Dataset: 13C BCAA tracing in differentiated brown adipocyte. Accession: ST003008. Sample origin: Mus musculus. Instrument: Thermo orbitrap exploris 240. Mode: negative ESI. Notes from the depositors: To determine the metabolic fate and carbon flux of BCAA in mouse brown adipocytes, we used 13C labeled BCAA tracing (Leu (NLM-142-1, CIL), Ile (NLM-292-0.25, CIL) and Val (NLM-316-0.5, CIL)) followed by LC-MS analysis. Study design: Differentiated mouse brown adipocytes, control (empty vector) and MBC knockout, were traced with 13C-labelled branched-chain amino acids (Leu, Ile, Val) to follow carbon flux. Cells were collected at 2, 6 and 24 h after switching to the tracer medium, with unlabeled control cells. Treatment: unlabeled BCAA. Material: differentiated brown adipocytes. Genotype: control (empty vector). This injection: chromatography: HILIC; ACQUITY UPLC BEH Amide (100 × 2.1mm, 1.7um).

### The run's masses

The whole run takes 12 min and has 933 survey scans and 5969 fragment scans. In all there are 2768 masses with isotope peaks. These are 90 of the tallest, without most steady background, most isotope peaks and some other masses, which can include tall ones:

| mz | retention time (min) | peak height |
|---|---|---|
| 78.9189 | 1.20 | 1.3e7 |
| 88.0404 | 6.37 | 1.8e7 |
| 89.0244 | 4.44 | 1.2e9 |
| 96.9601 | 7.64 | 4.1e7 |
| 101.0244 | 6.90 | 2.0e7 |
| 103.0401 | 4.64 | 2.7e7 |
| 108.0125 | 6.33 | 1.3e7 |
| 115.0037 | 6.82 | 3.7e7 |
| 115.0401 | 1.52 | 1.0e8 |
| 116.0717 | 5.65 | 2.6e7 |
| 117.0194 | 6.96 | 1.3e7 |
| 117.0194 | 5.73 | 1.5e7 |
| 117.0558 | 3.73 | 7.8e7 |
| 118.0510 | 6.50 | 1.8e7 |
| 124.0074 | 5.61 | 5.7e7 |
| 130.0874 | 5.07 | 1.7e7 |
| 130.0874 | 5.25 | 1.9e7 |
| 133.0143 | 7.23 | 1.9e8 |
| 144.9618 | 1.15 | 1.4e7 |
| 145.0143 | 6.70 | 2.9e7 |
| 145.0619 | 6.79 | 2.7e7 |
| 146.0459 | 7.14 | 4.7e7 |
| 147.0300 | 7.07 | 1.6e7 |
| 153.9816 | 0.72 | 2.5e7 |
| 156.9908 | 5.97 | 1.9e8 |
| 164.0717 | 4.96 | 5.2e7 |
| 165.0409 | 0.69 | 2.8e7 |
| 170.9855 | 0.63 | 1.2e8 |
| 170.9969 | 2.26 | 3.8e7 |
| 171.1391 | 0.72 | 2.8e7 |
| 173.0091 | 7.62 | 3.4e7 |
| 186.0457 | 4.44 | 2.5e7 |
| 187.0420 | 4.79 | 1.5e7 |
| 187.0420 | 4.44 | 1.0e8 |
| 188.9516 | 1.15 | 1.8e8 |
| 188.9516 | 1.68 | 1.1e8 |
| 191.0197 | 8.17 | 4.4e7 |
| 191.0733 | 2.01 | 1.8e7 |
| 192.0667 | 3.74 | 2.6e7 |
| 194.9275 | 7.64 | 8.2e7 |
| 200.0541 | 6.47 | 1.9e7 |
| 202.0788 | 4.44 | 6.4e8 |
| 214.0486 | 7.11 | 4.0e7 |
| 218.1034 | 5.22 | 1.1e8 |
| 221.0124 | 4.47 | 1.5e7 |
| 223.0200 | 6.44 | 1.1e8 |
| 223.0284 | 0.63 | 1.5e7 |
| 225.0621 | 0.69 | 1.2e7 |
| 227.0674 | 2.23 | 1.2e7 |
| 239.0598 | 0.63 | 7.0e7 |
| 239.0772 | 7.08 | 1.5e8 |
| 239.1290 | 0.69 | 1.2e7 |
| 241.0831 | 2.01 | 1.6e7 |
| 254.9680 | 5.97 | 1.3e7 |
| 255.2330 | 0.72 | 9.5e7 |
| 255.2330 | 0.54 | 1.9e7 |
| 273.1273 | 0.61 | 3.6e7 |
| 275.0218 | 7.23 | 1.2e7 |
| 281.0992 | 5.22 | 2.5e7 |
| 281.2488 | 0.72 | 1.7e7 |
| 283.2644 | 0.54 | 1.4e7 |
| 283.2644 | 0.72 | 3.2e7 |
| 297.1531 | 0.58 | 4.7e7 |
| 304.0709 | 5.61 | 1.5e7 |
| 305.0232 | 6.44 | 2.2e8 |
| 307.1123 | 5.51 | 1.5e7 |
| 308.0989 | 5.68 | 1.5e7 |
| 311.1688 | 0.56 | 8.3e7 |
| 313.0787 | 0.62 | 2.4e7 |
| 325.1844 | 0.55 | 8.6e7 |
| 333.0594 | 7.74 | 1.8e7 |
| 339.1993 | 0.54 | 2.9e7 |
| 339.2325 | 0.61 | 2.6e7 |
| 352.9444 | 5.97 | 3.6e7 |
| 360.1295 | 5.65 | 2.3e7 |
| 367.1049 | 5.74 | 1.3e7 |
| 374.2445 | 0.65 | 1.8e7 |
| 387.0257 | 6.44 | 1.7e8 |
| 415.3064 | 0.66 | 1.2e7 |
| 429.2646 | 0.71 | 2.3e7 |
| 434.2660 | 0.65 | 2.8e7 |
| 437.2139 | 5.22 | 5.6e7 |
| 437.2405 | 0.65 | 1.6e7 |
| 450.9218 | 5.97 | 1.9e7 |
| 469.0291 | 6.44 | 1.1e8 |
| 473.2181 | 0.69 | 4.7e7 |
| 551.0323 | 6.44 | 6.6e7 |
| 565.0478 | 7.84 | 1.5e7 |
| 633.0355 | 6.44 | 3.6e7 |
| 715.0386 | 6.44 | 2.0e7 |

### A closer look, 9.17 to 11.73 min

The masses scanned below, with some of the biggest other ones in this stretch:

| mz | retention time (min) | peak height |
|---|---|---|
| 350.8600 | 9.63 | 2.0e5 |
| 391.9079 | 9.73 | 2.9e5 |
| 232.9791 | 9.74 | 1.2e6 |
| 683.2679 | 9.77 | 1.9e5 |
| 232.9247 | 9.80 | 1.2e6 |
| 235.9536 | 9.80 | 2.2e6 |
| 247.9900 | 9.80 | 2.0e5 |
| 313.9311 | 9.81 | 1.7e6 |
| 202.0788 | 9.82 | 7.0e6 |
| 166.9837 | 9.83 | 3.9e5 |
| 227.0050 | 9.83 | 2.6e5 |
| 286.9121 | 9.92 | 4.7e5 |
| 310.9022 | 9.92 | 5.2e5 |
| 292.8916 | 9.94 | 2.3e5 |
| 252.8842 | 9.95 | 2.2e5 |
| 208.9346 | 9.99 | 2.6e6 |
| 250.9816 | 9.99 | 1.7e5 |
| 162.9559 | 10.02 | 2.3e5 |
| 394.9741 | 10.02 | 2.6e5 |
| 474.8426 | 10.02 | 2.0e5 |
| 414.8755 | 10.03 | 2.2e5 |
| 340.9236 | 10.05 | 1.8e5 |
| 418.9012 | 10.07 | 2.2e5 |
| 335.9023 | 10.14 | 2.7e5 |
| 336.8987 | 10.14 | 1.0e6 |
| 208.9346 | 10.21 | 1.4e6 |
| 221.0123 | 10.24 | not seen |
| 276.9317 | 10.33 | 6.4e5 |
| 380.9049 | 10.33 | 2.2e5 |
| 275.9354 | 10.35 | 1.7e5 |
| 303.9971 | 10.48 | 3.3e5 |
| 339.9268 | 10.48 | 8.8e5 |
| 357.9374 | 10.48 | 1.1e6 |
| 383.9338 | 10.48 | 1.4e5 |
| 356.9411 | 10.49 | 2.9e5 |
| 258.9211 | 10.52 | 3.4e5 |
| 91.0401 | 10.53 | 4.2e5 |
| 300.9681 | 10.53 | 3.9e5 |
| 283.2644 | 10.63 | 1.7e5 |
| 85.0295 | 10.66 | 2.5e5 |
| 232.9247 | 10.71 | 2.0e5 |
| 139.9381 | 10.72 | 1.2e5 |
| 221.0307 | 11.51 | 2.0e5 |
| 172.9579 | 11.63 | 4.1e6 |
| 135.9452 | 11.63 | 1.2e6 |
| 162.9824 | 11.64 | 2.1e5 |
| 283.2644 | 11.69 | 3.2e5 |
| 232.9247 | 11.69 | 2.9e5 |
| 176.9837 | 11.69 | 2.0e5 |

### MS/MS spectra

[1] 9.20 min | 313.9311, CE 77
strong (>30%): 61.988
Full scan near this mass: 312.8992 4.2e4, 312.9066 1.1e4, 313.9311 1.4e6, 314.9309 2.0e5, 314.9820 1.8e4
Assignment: Likely inorganic or metal-containing ion. This scan alone may not settle the call.

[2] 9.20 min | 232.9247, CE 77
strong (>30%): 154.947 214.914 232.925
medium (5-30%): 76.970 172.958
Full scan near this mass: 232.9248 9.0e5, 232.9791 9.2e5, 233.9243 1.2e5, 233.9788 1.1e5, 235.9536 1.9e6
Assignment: Likely inorganic or metal-containing ion. The spectrum may be mixed.

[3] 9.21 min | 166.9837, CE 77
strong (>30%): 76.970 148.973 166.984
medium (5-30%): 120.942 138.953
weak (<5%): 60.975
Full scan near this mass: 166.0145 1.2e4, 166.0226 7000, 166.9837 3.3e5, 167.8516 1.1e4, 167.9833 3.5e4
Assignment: Likely inorganic or metal-containing ion.

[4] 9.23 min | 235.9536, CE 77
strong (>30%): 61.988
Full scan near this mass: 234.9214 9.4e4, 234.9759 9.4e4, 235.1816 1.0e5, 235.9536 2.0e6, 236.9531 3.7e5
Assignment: Tentative formulas, best first: C5H3ClN3O4S-, score 0.09. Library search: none.

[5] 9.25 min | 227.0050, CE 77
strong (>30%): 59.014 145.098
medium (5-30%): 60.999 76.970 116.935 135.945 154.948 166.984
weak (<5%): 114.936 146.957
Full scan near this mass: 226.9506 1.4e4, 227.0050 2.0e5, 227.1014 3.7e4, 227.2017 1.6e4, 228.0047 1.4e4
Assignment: Neutral losses: C2H4O2 to 166.984. No confident formula. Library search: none.

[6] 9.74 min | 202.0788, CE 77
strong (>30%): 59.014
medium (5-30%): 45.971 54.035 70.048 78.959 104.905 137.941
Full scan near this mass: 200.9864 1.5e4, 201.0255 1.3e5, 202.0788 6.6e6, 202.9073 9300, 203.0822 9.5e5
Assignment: No confident formula. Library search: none.

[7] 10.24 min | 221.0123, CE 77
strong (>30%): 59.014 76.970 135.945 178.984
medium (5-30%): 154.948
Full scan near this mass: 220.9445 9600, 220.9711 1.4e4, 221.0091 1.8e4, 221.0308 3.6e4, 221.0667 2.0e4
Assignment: Likely inorganic or metal-containing ion.

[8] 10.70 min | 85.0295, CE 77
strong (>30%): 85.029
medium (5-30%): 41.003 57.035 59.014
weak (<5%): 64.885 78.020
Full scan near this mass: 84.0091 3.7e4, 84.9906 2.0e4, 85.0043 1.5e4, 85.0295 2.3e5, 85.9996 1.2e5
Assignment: Likely formula C4H6O2 ([M-H]-, ion C4H5O2-).
Structure candidates for C4H6O2 [M-H]-, most likely first:
Methacrylic acid, C=C(C)C(=O)O (0.37)
2-oxabicyclo[2.1.0]pentan-5-ol, OC1C2COC12 (0.06)
but-3-yne-2,2-diol, C#CC(C)(O)O (0.05)
other (0.52)
Peaks:
41.003 C2HO- (C2H4O lost)
57.035 C3H5O- (CO lost)
59.014 C2H3O2- (C2H2 lost)
85.029 C4H5O2- (precursor)

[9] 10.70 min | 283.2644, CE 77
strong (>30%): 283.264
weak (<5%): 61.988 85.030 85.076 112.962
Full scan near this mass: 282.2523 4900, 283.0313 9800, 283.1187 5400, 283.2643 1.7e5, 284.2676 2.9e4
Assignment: Best ion formula, uncertain: C18H35O2-.

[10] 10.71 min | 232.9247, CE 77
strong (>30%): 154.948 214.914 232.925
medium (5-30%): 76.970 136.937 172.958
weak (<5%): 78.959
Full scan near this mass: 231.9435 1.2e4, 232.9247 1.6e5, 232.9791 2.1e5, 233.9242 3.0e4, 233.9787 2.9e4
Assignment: Likely inorganic or metal-containing ion. The spectrum may be mixed.

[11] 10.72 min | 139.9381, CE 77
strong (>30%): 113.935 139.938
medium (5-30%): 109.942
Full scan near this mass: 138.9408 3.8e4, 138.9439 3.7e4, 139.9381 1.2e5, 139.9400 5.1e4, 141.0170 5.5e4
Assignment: Likely inorganic or metal-containing ion.

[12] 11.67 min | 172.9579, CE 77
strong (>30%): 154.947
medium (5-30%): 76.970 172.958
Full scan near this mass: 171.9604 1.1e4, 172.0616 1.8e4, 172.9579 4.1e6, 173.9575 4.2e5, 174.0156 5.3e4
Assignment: Likely inorganic or metal-containing ion.

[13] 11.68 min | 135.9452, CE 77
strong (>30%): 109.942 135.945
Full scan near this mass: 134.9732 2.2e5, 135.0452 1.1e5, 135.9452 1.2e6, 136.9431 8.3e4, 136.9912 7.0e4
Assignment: Likely inorganic or metal-containing ion.

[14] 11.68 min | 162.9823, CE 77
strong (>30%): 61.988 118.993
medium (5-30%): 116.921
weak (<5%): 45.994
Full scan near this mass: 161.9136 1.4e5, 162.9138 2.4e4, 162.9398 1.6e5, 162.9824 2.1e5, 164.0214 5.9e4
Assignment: Best ion formula, uncertain: C3F5O2-. This spectrum alone may not be enough to confirm it. Much of the strong signal is not assigned to this ion. The spectrum may be mixed.

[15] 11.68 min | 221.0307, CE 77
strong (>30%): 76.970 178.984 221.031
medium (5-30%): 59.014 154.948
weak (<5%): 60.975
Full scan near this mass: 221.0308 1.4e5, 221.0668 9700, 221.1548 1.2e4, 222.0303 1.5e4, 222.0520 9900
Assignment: Likely inorganic or metal-containing ion.

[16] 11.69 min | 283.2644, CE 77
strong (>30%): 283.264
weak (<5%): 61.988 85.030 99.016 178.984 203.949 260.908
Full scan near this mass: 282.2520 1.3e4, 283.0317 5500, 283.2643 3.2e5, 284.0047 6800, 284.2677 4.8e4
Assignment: The ion is C18H35O2-.

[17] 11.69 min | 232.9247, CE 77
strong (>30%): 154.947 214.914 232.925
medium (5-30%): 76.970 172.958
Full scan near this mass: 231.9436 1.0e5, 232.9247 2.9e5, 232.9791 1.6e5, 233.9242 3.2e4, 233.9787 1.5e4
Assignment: Likely inorganic or metal-containing ion.

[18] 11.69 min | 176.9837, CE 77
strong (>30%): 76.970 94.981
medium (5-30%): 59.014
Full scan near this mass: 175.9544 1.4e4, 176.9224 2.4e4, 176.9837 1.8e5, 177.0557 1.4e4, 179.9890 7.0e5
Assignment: Likely inorganic or metal-containing ion.

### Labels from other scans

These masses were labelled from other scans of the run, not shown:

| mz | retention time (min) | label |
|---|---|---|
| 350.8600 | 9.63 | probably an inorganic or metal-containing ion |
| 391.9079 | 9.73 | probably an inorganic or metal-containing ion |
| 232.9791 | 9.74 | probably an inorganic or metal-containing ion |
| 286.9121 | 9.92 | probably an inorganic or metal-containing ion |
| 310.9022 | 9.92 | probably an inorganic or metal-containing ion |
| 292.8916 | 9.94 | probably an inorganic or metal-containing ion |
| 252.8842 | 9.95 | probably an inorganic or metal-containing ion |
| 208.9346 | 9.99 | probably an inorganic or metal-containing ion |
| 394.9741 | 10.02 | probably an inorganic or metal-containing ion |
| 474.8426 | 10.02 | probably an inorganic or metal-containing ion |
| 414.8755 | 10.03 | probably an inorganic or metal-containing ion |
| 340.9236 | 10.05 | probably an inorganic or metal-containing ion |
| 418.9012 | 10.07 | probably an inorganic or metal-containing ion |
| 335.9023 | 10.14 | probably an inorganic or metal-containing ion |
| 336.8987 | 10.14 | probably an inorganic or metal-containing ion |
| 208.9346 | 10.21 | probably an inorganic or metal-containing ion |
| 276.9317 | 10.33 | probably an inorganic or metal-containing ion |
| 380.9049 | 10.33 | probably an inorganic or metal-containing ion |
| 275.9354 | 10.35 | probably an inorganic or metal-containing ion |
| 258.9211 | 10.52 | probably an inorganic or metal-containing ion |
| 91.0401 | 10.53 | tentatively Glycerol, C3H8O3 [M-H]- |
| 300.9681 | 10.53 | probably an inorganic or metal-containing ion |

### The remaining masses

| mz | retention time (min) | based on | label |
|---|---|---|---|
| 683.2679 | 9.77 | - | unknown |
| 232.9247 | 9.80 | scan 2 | probably an inorganic or metal-containing ion |
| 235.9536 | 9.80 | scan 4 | unknown |
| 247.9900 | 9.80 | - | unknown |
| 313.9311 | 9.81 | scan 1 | probably an inorganic or metal-containing ion |
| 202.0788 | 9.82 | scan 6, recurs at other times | unknown (perhaps background, or a peak's tail) |
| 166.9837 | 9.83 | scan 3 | probably an inorganic or metal-containing ion |
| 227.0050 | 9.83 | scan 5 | unknown |
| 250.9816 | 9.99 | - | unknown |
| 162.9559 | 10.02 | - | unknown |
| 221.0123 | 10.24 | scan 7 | probably an inorganic or metal-containing ion (not in the survey scan, so doubtful) |
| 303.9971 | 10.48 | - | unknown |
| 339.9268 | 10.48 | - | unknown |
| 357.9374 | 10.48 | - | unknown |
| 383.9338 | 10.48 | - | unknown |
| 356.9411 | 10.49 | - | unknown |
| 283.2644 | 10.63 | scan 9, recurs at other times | tentatively C18H35O2- (perhaps background, or a peak's tail) |
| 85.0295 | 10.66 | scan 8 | probably C4H6O2 [M-H]- |
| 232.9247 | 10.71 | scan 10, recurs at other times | probably an inorganic or metal-containing ion (perhaps background, or a peak's tail) |
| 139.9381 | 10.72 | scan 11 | probably an inorganic or metal-containing ion |
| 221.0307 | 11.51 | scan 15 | probably an inorganic or metal-containing ion |
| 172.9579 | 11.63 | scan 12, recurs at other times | probably an inorganic or metal-containing ion (perhaps background, or a peak's tail) |
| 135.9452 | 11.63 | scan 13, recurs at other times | probably an inorganic or metal-containing ion (perhaps background, or a peak's tail) |
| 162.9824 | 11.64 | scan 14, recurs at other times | tentatively C3F5O2- (the spectrum may be mixed) (perhaps background, or a peak's tail) |
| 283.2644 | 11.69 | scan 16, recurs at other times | probably C18H35O2- (perhaps background, or a peak's tail) |
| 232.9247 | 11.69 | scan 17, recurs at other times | probably an inorganic or metal-containing ion (perhaps background, or a peak's tail) |
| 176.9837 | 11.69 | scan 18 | probably an inorganic or metal-containing ion |